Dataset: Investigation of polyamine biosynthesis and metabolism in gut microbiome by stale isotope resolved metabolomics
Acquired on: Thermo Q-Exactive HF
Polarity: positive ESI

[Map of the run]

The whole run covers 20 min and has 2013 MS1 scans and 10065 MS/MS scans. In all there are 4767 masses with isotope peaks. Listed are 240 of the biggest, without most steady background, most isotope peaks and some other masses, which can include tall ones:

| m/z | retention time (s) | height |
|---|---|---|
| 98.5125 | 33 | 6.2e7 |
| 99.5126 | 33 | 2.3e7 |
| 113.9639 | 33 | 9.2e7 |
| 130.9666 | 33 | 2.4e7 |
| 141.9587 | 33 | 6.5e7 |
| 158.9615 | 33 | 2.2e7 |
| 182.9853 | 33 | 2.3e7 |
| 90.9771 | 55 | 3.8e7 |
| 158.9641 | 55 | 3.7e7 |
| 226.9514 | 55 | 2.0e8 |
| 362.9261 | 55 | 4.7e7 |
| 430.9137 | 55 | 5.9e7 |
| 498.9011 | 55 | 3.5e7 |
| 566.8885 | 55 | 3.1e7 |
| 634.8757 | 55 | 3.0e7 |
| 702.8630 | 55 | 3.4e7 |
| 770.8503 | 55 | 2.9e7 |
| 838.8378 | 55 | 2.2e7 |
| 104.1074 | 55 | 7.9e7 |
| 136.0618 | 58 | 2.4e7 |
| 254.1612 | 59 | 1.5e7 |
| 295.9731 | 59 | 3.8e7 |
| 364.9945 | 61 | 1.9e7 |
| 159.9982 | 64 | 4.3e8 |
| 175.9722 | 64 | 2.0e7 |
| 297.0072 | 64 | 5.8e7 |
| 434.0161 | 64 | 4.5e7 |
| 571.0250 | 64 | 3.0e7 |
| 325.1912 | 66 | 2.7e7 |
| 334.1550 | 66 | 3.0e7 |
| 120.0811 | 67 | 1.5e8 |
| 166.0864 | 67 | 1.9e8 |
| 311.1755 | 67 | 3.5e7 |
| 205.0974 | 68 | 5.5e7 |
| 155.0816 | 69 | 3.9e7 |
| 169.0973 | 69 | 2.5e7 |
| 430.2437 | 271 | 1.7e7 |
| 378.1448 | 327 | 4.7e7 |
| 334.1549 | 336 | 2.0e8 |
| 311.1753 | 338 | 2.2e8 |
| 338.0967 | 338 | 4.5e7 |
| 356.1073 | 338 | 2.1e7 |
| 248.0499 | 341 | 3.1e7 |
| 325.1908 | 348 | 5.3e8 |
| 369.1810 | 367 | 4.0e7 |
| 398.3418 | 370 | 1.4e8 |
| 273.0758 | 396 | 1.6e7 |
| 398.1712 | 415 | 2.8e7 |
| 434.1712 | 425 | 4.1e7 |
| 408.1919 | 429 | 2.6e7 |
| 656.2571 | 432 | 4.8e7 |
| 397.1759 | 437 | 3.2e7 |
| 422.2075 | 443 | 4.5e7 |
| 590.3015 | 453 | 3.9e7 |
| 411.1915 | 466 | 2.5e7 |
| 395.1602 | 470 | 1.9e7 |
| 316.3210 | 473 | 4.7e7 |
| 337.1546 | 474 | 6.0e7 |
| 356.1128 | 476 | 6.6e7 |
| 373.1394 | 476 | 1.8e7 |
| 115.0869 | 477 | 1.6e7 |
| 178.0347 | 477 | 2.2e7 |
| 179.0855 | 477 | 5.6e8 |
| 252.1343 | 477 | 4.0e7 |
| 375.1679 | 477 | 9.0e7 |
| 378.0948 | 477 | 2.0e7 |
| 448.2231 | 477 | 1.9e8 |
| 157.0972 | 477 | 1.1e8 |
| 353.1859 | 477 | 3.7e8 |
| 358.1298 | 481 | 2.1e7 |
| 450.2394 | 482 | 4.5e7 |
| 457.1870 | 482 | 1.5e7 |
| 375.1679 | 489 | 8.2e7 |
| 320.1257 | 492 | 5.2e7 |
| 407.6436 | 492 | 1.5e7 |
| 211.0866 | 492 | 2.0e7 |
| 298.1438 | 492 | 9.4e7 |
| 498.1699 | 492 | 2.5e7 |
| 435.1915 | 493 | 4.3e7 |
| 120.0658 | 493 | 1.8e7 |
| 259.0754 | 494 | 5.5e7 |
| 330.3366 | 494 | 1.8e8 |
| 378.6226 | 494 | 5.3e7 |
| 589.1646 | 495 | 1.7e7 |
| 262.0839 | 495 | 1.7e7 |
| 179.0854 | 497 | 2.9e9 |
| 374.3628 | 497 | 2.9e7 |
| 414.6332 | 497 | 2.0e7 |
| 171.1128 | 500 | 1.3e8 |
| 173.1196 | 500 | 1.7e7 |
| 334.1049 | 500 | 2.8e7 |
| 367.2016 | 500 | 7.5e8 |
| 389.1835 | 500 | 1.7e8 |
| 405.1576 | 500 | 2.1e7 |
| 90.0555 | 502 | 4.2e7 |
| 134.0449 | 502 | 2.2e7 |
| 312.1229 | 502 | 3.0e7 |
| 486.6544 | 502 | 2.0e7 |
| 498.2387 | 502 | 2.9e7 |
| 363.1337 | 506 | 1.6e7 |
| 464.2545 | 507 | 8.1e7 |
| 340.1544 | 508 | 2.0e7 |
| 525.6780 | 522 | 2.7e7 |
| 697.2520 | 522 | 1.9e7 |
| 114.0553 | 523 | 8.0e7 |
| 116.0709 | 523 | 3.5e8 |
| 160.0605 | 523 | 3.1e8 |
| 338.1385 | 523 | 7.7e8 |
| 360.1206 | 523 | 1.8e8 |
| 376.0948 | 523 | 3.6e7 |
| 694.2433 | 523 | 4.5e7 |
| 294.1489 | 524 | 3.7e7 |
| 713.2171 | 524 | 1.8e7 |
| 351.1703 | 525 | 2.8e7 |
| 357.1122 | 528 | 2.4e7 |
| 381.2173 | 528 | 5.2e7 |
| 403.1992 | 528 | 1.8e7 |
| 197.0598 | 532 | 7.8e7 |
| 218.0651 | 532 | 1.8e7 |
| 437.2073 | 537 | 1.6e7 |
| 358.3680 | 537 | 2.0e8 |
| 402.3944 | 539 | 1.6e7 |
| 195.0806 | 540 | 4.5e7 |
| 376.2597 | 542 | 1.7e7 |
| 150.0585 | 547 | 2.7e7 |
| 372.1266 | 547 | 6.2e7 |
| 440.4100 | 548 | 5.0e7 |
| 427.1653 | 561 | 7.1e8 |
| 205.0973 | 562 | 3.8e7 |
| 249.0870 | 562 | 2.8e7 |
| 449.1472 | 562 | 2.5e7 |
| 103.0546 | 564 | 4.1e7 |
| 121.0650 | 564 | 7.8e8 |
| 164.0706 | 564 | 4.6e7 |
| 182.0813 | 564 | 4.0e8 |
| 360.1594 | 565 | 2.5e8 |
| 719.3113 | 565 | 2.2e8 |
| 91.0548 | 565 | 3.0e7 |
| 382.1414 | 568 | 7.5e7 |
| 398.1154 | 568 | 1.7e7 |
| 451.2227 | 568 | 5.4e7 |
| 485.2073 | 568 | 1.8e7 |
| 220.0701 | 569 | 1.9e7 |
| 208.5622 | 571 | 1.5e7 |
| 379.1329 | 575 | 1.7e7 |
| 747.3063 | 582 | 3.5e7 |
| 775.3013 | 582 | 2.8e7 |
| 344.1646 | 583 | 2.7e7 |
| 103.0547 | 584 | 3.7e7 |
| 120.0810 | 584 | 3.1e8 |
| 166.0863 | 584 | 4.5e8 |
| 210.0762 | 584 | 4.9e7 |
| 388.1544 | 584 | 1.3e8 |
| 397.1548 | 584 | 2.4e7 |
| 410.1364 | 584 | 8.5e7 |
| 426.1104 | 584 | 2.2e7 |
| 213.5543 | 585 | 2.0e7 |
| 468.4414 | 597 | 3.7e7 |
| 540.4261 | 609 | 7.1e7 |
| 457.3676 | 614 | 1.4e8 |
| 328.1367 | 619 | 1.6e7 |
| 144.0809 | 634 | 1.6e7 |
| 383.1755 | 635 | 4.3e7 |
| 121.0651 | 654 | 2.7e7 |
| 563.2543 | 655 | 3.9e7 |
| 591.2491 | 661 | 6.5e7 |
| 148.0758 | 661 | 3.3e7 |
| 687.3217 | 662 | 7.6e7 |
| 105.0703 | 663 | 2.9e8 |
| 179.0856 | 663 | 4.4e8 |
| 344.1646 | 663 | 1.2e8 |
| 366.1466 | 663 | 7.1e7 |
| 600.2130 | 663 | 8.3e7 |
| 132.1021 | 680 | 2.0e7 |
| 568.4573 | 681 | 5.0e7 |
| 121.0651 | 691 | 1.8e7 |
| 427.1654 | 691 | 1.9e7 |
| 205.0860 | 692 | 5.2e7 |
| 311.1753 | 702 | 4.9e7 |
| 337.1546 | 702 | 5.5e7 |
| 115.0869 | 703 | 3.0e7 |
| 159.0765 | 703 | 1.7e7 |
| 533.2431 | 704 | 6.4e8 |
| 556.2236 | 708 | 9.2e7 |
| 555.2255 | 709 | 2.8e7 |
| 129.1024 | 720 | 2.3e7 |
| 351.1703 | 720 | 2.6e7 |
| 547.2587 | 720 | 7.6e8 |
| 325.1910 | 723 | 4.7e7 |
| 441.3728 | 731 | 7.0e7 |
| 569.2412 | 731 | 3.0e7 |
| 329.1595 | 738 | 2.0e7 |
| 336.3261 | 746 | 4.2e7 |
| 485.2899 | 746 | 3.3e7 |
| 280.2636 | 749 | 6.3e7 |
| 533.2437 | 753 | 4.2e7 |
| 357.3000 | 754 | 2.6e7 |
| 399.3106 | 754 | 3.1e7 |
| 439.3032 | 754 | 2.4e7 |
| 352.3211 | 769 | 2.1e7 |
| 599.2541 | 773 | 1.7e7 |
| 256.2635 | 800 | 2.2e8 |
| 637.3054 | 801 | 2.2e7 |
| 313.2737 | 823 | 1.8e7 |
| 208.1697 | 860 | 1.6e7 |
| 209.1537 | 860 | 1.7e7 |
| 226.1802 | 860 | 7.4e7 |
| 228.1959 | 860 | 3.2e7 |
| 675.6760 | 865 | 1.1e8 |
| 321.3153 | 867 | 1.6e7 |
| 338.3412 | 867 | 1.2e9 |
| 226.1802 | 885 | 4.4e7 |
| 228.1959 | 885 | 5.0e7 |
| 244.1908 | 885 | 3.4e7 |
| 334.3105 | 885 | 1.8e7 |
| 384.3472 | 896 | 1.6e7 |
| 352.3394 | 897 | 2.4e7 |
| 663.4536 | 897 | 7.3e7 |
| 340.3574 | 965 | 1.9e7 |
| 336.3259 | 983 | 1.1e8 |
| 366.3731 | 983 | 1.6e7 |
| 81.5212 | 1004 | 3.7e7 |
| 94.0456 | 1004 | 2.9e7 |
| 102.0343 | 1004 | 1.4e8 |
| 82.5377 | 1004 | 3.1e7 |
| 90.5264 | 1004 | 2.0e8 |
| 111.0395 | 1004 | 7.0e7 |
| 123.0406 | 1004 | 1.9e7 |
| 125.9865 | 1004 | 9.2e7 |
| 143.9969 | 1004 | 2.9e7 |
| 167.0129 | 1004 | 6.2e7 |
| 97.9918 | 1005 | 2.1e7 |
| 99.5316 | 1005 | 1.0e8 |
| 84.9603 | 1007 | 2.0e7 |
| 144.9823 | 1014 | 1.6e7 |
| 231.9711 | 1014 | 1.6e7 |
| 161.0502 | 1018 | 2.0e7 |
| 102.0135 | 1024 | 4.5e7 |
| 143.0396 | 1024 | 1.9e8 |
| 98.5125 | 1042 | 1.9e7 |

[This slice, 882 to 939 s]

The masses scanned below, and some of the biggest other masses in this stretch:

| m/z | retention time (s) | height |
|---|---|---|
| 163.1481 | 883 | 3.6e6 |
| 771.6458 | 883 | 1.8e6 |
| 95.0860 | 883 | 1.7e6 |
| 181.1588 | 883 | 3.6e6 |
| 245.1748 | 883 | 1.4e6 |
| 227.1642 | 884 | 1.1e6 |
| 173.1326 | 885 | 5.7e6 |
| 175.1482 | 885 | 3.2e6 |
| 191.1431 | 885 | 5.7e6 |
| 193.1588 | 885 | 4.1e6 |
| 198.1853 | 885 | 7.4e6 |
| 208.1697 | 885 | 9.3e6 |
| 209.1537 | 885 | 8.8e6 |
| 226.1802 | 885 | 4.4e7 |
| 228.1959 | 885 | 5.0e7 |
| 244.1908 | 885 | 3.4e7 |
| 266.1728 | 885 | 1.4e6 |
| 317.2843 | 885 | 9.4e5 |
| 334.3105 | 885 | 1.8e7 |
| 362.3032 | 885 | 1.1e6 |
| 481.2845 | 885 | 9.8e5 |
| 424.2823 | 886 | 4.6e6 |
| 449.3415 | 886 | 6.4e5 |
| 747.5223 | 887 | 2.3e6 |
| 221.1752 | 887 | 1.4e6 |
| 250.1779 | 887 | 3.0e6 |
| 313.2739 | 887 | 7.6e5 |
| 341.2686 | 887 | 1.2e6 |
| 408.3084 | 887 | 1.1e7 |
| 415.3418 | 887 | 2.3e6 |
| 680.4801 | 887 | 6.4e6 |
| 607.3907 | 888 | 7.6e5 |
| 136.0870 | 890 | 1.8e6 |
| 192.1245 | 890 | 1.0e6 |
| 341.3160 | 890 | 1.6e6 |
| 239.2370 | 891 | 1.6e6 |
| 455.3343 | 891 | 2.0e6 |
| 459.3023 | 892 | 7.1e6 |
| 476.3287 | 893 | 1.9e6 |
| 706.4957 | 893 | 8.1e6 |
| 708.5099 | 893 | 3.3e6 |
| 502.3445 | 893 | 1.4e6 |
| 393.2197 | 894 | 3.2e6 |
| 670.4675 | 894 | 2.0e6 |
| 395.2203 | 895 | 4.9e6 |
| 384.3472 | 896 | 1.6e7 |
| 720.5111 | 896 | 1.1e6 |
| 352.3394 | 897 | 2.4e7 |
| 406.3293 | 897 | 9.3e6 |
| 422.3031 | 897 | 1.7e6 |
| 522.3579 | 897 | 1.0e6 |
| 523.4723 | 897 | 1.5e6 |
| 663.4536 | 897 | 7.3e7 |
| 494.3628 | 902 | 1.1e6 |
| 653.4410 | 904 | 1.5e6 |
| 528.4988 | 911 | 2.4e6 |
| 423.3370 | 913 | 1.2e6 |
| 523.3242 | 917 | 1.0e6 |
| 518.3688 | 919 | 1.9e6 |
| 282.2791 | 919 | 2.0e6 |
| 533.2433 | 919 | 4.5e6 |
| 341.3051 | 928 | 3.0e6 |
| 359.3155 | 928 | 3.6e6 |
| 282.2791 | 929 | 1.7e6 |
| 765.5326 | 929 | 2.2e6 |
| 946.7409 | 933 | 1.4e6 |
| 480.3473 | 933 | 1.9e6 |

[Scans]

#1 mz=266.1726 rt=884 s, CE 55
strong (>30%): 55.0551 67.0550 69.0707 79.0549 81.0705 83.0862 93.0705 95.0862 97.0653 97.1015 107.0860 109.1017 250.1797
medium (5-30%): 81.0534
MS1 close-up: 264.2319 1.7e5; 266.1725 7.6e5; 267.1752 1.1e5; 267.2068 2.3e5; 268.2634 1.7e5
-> Ion formula C13H25NNaO3+; adduct and structure open. This ion alone may not settle the call. (p = 0.93).
Peaks:
109.1017 = C8H13+
107.0860 = C8H11+
97.1015 = C7H13+
97.0653 = C6H9O+
95.0862 = C7H11+
93.0705 = C7H9+
83.0862 = C6H11+
81.0705 = C6H9+
79.0549 = C6H7+
69.0707 = C5H9+
67.0550 = C5H7+
55.0551 = C4H7+

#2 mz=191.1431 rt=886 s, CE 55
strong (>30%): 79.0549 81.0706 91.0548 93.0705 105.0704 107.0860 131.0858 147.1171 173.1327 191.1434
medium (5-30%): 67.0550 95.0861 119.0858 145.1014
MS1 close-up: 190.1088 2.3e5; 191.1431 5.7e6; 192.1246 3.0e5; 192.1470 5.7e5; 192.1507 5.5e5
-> Ion formula C13H19O+; adduct and structure open. (p = 1.00).
Peaks:
191.1434 = C13H19O+ precursor
173.1327 = C13H17+ (H2O lost)
147.1171 = C11H15+ (C2H4O lost)
145.1014 = C11H13+ (C2H6O lost)
131.0858 = C10H11+ (C3H8O lost)
119.0858 = C9H11+ (C4H8O lost)
107.0860 = C8H11+ (C5H8O lost)
105.0704 = C8H9+ (C5H10O lost)
95.0861 = C7H11+ (C6H8O lost)
93.0705 = C7H9+ (C6H10O lost)
91.0548 = C7H7+
81.0706 = C6H9+
79.0549 = C6H7+
67.0550 = C5H7+

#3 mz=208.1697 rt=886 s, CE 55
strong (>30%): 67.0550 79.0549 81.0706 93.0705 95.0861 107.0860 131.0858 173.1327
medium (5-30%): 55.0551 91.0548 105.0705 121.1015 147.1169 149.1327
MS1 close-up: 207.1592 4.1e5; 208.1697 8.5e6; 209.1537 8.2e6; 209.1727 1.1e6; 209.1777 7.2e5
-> Appears at about the same time as scan 2, and the two masses fit one molecule, C13H18O, as [M+H]+ there and [M+NH4]+ here. So this ion is probably C13H22NO+.
Peaks:
173.1327 = C13H17+ (H2O + NH3 lost)
149.1327 = C11H17+ (C2H5NO lost)
147.1169 = C11H15+ (C2H7NO lost)
131.0858 = C10H11+
121.1015 = C9H13+ (C4H9NO lost)
107.0860 = C8H11+
105.0705 = C8H9+
95.0861 = C7H11+
93.0705 = C7H9+
91.0548 = C7H7+
81.0706 = C6H9+
79.0549 = C6H7+
67.0550 = C5H7+
55.0551 = C4H7+

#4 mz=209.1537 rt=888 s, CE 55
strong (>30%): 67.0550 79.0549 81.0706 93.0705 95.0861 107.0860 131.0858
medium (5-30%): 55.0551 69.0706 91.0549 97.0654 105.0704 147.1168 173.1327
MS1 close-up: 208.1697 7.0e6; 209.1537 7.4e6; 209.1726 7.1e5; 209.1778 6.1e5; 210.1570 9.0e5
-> Ion formula C13H21O2+; adduct and structure open. (p = 1.00).
Peaks:
173.1327 = C13H17+ (2 H2O lost)
147.1168 = C11H15+ (C2H6O2 lost)
131.0858 = C10H11+
107.0860 = C8H11+
105.0704 = C8H9+
97.0654 = C6H9O+
95.0861 = C7H11+
93.0705 = C7H9+
91.0549 = C7H7+
81.0706 = C6H9+
79.0549 = C6H7+
69.0706 = C5H9+
67.0550 = C5H7+
55.0551 = C4H7+

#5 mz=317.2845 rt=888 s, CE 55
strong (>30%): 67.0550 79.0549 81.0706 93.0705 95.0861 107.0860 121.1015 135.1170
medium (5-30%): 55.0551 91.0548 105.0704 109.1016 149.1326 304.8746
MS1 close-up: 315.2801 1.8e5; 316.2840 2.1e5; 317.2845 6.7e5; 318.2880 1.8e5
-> Ion formula C22H37O+; adduct and structure open. (p = 1.00).
Peaks:
149.1326 = C11H17+
135.1170 = C10H15+
121.1015 = C9H13+
109.1016 = C8H13+
107.0860 = C8H11+
105.0704 = C8H9+
95.0861 = C7H11+
93.0705 = C7H9+
91.0548 = C7H7+
81.0706 = C6H9+
79.0549 = C6H7+
67.0550 = C5H7+
55.0551 = C4H7+

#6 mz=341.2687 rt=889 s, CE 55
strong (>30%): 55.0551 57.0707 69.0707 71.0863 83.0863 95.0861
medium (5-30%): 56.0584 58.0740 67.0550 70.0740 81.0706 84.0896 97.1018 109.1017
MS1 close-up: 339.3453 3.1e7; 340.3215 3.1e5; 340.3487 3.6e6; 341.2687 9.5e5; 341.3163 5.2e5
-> Ion formula C20H37O4+; adduct and structure open. (p = 0.96).
Peaks:
109.1017 = C8H13+
97.1018 = C7H13+
95.0861 = C7H11+
83.0863 = C6H11+
81.0706 = C6H9+
71.0863 = C5H11+
69.0707 = C5H9+
67.0550 = C5H7+
57.0707 = C4H9+
55.0551 = C4H7+

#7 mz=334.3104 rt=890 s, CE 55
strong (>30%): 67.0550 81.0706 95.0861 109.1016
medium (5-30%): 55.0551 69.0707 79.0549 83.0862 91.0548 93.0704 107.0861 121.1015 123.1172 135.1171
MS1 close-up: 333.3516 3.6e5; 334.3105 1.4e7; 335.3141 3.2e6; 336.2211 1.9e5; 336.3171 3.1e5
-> Ion formula C22H40NO+; adduct and structure open. (p = 1.00).
Peaks:
135.1171 = C10H15+
123.1172 = C9H15+
121.1015 = C9H13+
109.1016 = C8H13+
107.0861 = C8H11+
95.0861 = C7H11+
93.0704 = C7H9+
91.0548 = C7H7+
83.0862 = C6H11+
81.0706 = C6H9+
79.0549 = C6H7+
69.0707 = C5H9+
67.0550 = C5H7+
55.0551 = C4H7+

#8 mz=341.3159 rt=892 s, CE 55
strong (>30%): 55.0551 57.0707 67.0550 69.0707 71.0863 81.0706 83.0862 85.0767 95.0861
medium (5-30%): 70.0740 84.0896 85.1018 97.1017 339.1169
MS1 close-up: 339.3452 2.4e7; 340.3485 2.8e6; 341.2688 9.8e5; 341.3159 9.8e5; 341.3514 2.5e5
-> Ion formula probably C20H41N2O2+. The call may need more than this one scan. (p = 0.73) The spectrum may be mixed.
Possible structures for C20H40N2O2 [M+H]+ (probability):
CCCCCCCCCCCCCCCC(=O)NCCCC(N)=O (in silico): 0.10
other: 0.90
Peaks:
97.1017 = C7H13+
95.0861 = C7H11+
85.1018 = C6H13+
85.0767 = C4H9N2+
83.0862 = C6H11+
81.0706 = C6H9+
71.0863 = C5H11+
69.0707 = C5H9+
67.0550 = C5H7+
57.0707 = C4H9+
55.0551 = C4H7+

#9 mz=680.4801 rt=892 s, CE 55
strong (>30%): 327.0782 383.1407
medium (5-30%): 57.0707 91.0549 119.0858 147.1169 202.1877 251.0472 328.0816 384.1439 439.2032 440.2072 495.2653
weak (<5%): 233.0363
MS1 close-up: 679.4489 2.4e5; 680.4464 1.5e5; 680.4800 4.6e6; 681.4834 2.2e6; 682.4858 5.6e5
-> C42H67NO4P+; most likely C42H63O4P as [M+NH4]+. No structure assigned.

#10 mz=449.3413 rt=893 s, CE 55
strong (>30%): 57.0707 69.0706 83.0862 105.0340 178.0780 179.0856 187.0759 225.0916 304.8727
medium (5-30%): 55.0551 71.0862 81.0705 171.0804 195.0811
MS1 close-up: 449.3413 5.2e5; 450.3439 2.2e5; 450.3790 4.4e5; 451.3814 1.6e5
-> C31H45O2+; most likely C31H44O2 as [M+H]+. No structure assigned. (p = 0.77).
Possible structures (probability):
CC(=CCC1=C(C)C(=O)c2ccccc2C1=O)CCC=C(C)CCCC(C)CCCC(C)C as [M+H]+: 0.14
Phytonadione epoxide, (E,2S,3R)-, CC(=CCC12OC1(C)C(=O)c1ccccc1C2=O)CCCC(C)CCCC(C)CCCC(C)C as [M+H-H2O]+: 0.06
C#CC(C)(CCCC(C)CCCC(C)CCCC(C)C)C1=C(C)C(=O)c2ccccc2C1=O as [M+H]+: 0.04
other: 0.76
Peaks:
225.0916 = C15H13O2+
195.0811 = C14H11O+
187.0759 = C12H11O2+
179.0856 = C14H11+
178.0780 = C14H10+•
171.0804 = C12H11O+
105.0340 = C7H5O+
83.0862 = C6H11+
81.0705 = C6H9+
71.0862 = C5H11+
69.0706 = C5H9+
57.0707 = C4H9+
55.0551 = C4H7+

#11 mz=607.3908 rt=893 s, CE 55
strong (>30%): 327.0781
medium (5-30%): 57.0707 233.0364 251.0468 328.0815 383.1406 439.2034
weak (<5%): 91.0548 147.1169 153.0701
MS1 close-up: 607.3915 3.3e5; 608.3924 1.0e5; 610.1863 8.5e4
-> C38H56O4P+; most likely C38H55O4P as [M+H]+. No structure assigned.

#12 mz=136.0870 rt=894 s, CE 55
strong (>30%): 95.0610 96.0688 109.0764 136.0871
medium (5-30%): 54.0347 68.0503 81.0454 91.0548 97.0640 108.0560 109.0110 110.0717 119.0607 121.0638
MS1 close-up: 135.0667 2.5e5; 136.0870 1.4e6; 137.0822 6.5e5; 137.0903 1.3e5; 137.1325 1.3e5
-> Ion formula C7H10N3+; adduct and structure open. (p = 1.00).
Peaks:
136.0871 = C7H10N3+ precursor
121.0638 = C6H7N3+•
119.0607 = C7H7N2+ (NH3 lost)
110.0717 = C5H8N3+ (C2H2 lost)
109.0764 = C6H9N2+ (HCN lost)
108.0560 = C5H6N3+ (C2H4 lost)
95.0610 = C5H7N2+ (C2H3N lost)
81.0454 = C4H5N2+ (C3H5N lost)
68.0503 = C4H6N+ (C3H4N2 lost)
54.0347 = C3H4N+ (C4H6N2 lost)

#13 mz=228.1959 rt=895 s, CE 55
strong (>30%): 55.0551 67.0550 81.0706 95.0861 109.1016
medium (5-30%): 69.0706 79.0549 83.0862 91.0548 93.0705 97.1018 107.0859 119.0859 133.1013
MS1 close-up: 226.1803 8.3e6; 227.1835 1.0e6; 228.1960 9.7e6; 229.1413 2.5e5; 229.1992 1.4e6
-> Ion formula C13H26NO2+; adduct and structure open. (p = 1.00).
Peaks:
133.1013 = C10H13+
119.0859 = C9H11+
109.1016 = C8H13+
107.0859 = C8H11+
97.1018 = C7H13+
95.0861 = C7H11+
93.0705 = C7H9+
91.0548 = C7H7+
83.0862 = C6H11+
81.0706 = C6H9+
79.0549 = C6H7+
69.0706 = C5H9+
67.0550 = C5H7+
55.0551 = C4H7+

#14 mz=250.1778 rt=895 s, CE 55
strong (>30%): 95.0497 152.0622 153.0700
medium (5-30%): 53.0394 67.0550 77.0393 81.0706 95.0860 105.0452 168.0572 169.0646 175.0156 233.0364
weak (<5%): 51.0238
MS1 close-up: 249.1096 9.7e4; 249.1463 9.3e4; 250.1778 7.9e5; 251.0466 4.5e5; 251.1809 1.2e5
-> Ion formula C13H25NNaO2+; adduct and structure open. This ion alone may not settle the call. Much of the strong signal is not assigned to this ion.

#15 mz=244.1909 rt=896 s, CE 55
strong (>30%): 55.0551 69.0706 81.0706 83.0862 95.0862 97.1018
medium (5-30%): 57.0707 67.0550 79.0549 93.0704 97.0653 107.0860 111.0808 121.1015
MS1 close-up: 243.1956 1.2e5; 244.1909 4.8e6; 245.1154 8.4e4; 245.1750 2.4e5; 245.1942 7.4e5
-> C13H26NO3+; most likely C13H25NO3 as [M+H]+. No structure assigned. (p = 0.91).
Peaks:
121.1015 = C9H13+
111.0808 = C7H11O+
107.0860 = C8H11+
97.1018 = C7H13+
97.0653 = C6H9O+
95.0862 = C7H11+
93.0704 = C7H9+
83.0862 = C6H11+
81.0706 = C6H9+
79.0549 = C6H7+
69.0706 = C5H9+
67.0550 = C5H7+
57.0707 = C4H9+
55.0551 = C4H7+

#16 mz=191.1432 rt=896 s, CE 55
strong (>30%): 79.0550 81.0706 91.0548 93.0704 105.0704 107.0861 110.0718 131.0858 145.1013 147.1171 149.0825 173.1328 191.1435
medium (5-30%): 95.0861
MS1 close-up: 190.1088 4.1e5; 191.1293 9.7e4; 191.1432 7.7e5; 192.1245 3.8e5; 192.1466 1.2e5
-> Elutes with scan 4, and together they fit one molecule, C13H20O2, as [M+H]+ there and [M+H-H2O]+ here. That would make the ion C13H19O+.
Peaks:
191.1435 = C13H19O+ precursor
173.1328 = C13H17+ (H2O lost)
147.1171 = C11H15+ (C2H4O lost)
145.1013 = C11H13+ (C2H6O lost)
131.0858 = C10H11+ (C3H8O lost)
107.0861 = C8H11+ (C5H8O lost)
105.0704 = C8H9+ (C5H10O lost)
95.0861 = C7H11+ (C6H8O lost)
93.0704 = C7H9+ (C6H10O lost)
91.0548 = C7H7+
81.0706 = C6H9+
79.0550 = C6H7+

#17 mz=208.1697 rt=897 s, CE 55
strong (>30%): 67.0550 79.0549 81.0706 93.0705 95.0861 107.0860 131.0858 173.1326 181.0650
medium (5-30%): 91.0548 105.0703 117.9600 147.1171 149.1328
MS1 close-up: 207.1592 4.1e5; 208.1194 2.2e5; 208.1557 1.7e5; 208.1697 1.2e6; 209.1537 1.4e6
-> Comes out with scan 2, and together they fit one molecule, C13H18O, as [M+H]+ there and [M+NH4]+ here. That would make the ion C13H22NO+.
Peaks:
173.1326 = C13H17+ (H2O + NH3 lost)
149.1328 = C11H17+ (C2H5NO lost)
147.1171 = C11H15+ (C2H7NO lost)
131.0858 = C10H11+
107.0860 = C8H11+
105.0703 = C8H9+
95.0861 = C7H11+
93.0705 = C7H9+
91.0548 = C7H7+
81.0706 = C6H9+
79.0549 = C6H7+
67.0550 = C5H7+

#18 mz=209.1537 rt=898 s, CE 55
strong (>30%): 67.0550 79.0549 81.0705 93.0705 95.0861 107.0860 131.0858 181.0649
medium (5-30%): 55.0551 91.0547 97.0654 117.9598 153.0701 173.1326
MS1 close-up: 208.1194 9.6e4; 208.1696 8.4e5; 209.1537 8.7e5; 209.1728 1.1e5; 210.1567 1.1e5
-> Ion formula C13H21O2+; adduct and structure open. (p = 1.00).
Peaks:
173.1326 = C13H17+ (2 H2O lost)
131.0858 = C10H11+
107.0860 = C8H11+
97.0654 = C6H9O+
95.0861 = C7H11+
93.0705 = C7H9+
91.0547 = C7H7+
81.0705 = C6H9+
79.0549 = C6H7+
67.0550 = C5H7+
55.0551 = C4H7+

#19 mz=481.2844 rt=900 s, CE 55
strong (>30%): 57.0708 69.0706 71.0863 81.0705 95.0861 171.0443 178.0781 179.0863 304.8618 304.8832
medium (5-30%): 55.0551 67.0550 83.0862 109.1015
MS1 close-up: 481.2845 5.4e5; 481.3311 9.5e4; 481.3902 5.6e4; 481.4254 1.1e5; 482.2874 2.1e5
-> Fragments with one fitting formula: 109.1015 C8H13+, 95.0861 C7H11+, 83.0862 C6H11+, 81.0705 C6H9+, 71.0863 C5H11+, 69.0706 C5H9+, 67.0550 C5H7+. No formula scored well. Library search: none.

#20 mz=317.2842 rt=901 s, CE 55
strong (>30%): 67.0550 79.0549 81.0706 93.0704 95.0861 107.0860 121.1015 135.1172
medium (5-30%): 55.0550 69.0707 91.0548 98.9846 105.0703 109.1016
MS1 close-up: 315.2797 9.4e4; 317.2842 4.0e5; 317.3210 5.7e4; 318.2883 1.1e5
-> Ion formula C22H37O+; adduct and structure open. (p = 1.00).
Peaks:
135.1172 = C10H15+
121.1015 = C9H13+
109.1016 = C8H13+
107.0860 = C8H11+
105.0703 = C8H9+
95.0861 = C7H11+
93.0704 = C7H9+
91.0548 = C7H7+
81.0706 = C6H9+
79.0549 = C6H7+
69.0707 = C5H9+
67.0550 = C5H7+
55.0550 = C4H7+

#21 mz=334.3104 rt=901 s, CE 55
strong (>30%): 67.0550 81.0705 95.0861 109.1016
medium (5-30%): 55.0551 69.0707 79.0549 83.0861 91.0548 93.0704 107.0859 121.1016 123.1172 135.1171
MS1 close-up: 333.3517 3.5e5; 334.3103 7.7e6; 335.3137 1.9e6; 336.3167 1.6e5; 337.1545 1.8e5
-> Ion formula C22H40NO+; adduct and structure open. (p = 1.00).
Peaks:
135.1171 = C10H15+
123.1172 = C9H15+
121.1016 = C9H13+
109.1016 = C8H13+
107.0859 = C8H11+
95.0861 = C7H11+
93.0704 = C7H9+
91.0548 = C7H7+
83.0861 = C6H11+
81.0705 = C6H9+
79.0549 = C6H7+
69.0707 = C5H9+
67.0550 = C5H7+
55.0551 = C4H7+

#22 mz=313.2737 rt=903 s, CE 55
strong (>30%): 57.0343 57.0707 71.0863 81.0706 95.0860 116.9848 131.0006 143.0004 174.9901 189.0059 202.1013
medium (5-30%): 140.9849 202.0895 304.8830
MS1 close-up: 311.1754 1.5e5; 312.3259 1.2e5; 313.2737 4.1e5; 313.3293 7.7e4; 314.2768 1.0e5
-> Ion formula probably C19H37O3+. Much of the strong signal is not assigned to this ion.

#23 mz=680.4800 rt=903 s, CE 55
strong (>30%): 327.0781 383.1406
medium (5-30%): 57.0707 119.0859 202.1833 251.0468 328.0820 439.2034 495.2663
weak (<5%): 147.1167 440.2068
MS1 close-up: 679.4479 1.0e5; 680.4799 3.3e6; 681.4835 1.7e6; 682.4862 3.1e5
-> C42H67NO4P+; most likely C42H63O4P as [M+NH4]+. No structure assigned.

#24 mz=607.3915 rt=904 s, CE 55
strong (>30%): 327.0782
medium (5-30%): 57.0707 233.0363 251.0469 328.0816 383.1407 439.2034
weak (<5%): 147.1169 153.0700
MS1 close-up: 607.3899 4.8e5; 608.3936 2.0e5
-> C38H56O4P+; most likely C38H55O4P as [M+H]+. No structure assigned.

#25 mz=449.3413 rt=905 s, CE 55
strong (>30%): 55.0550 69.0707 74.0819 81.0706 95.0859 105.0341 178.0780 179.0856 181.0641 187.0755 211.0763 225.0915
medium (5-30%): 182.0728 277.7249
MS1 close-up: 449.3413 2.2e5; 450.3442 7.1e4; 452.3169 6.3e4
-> Ion formula probably C31H45O2+. (p = 0.79).
Peaks:
225.0915 = C15H13O2+
211.0763 = C14H11O2+
187.0755 = C12H11O2+
182.0728 = C13H10O+•
179.0856 = C14H11+
178.0780 = C14H10+•
105.0341 = C7H5O+
95.0859 = C7H11+
81.0706 = C6H9+
69.0707 = C5H9+
55.0550 = C4H7+

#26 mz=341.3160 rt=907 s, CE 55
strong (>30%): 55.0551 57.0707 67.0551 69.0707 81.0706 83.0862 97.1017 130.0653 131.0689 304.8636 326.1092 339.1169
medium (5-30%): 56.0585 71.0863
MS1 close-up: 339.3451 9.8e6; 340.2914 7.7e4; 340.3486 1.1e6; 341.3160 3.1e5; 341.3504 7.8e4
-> Fragments with one fitting formula: 130.0653 C9H8N+, 97.1017 C7H13+, 83.0862 C6H11+, 81.0706 C6H9+, 71.0863 C5H11+, 69.0707 C5H9+. Often a marker: 130.0653 (indole methylene); isomers are possible. No formula scored well. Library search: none.

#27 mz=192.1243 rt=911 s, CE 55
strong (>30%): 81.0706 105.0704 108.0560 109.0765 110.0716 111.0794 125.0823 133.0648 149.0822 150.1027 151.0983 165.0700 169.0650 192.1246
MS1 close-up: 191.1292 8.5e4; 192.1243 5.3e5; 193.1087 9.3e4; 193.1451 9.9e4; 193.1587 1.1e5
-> Ion formula C9H14N5+; adduct and structure open. (p = 0.99).
Peaks:
192.1246 = C9H14N5+ precursor
151.0983 = C7H11N4+ (C2H3N lost)
150.1027 = C8H12N3+ (CH2N2 lost)
149.0822 = C7H9N4+ (C2H5N lost)
133.0648 = C7H7N3+•
125.0823 = C5H9N4+ (C4H5N lost)
110.0716 = C5H8N3+ (C4H6N2 lost)
109.0765 = C6H9N2+ (C3H5N3 lost)
108.0560 = C5H6N3+ (C4H8N2 lost)
81.0706 = C6H9+

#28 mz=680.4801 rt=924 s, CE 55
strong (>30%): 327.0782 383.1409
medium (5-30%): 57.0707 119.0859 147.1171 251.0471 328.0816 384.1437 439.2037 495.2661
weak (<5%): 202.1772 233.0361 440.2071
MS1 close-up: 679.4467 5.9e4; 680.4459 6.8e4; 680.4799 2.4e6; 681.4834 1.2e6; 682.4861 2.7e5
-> C42H67NO4P+; most likely C42H63O4P as [M+NH4]+. No structure assigned.

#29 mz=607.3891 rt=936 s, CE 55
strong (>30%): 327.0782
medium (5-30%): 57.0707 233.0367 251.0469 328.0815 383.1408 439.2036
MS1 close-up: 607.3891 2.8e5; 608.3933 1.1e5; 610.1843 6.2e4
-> C38H56O4P+; most likely C38H55O4P as [M+H]+. No structure assigned.

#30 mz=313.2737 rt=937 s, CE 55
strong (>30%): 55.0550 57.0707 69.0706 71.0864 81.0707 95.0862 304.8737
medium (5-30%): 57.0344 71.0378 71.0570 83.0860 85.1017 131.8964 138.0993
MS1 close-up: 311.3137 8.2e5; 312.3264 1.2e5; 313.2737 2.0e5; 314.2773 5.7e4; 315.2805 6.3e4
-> Ion formula C19H37O3+; adduct and structure open. (p = 1.00).
Peaks:
95.0862 = C7H11+
85.1017 = C6H13+
83.0860 = C6H11+
81.0707 = C6H9+
71.0864 = C5H11+
69.0706 = C5H9+
57.0707 = C4H9+
57.0344 = C3H5O+
55.0550 = C4H7+

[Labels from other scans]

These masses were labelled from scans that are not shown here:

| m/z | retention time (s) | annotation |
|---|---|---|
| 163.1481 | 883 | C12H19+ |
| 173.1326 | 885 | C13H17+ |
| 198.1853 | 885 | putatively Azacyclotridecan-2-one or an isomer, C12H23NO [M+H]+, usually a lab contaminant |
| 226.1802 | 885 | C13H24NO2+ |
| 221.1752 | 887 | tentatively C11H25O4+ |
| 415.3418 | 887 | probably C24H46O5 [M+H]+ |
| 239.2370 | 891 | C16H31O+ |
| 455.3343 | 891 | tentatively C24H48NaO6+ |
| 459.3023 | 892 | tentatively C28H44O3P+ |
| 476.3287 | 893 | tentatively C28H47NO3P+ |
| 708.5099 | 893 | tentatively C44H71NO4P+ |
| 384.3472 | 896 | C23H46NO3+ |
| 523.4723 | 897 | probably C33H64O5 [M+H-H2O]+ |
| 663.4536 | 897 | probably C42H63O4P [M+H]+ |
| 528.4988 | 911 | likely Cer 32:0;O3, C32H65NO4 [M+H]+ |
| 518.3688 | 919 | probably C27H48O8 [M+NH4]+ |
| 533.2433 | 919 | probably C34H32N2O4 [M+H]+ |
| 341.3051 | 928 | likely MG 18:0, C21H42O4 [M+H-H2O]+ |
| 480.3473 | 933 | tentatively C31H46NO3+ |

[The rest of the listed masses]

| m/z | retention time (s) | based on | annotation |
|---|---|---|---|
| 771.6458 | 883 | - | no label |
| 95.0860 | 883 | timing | probably an in-source fragment of the molecule that gives 244.1908 (C13H25NO3) |
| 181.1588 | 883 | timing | probably [M+H-NH3]+ of the molecule that gives 198.1853 (putatively Azacyclotridecan-2-one or an isomer), usually a lab contaminant |
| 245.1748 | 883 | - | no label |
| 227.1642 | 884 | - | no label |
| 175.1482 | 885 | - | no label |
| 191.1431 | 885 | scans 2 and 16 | C13H19O+ |
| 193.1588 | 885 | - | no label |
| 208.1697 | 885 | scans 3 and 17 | C13H22NO+ |
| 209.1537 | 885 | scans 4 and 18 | C13H21O2+ |
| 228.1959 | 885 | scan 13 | C13H26NO2+ |
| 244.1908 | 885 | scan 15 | probably C13H25NO3 [M+H]+ |
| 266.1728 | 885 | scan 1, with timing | probably [M+Na]+ of the molecule that gives 244.1908 (C13H25NO3) |
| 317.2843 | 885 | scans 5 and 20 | C22H37O+ |
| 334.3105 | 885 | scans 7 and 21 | C22H40NO+ |
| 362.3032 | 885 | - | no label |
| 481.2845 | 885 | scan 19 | no label |
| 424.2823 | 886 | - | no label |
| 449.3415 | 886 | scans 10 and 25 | probably C31H44O2 [M+H]+ |
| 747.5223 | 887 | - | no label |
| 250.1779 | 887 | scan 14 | probably C13H25NNaO2+ (the spectrum may be mixed) |
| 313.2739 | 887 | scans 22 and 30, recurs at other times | tentatively C19H37O3+ (the spectrum may be mixed) (perhaps background, or a peak's tail) |
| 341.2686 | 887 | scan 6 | C20H37O4+ |
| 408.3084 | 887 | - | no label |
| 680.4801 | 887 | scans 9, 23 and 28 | probably C42H63O4P [M+NH4]+ |
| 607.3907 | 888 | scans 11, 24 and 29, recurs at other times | probably C38H55O4P [M+H]+ (perhaps background, or a peak's tail) |
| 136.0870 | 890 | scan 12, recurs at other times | C7H10N3+ (perhaps background, or a peak's tail) |
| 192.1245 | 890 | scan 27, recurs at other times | C9H14N5+ (perhaps background, or a peak's tail) |
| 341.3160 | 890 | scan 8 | tentatively C20H41N2O2+ (the spectrum may be mixed) |
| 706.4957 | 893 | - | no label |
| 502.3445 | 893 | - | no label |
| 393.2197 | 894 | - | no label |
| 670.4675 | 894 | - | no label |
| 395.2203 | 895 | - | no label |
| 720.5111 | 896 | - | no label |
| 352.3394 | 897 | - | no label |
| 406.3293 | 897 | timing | probably [M+Na]+ of the molecule that gives 384.3472 (C23H45NO3) |
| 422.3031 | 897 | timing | probably [M+K]+ of the molecule that gives 384.3472 (C23H45NO3) |
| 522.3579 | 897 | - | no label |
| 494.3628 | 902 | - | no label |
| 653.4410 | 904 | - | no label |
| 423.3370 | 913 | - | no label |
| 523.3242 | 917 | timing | probably [M+Na]+ of the molecule that gives 518.3688 (C27H48O8) |
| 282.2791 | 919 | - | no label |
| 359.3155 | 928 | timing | probably [M+H]+ of the molecule that gives 341.3051 (likely MG 18:0) |
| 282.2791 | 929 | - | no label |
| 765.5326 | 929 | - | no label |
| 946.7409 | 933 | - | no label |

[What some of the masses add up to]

- At 885 s, 2 masses probably come from one molecule, putatively Azacyclotridecan-2-one or an isomer (C12H23NO), usually a lab contaminant: 198.1853 [M+H]+ and 181.1588 [M+H-NH3]+.
- At 885 s, 3 masses probably come from one molecule, C13H25NO3: 244.1908 [M+H]+, 266.1728 [M+Na]+ and 95.0860 fragment.
- At 896 s, 3 masses probably come from one molecule, C23H45NO3: 384.3472 [M+H]+, 406.3293 [M+Na]+ and 422.3031 [M+K]+.
- At 919 s, 2 masses probably come from one molecule, C27H48O8: 518.3688 [M+NH4]+ and 523.3242 [M+Na]+.
- At 928 s, 2 masses probably come from one molecule, likely MG 18:0 (C21H42O4): 341.3051 [M+H-H2O]+ and 359.3155 [M+H]+.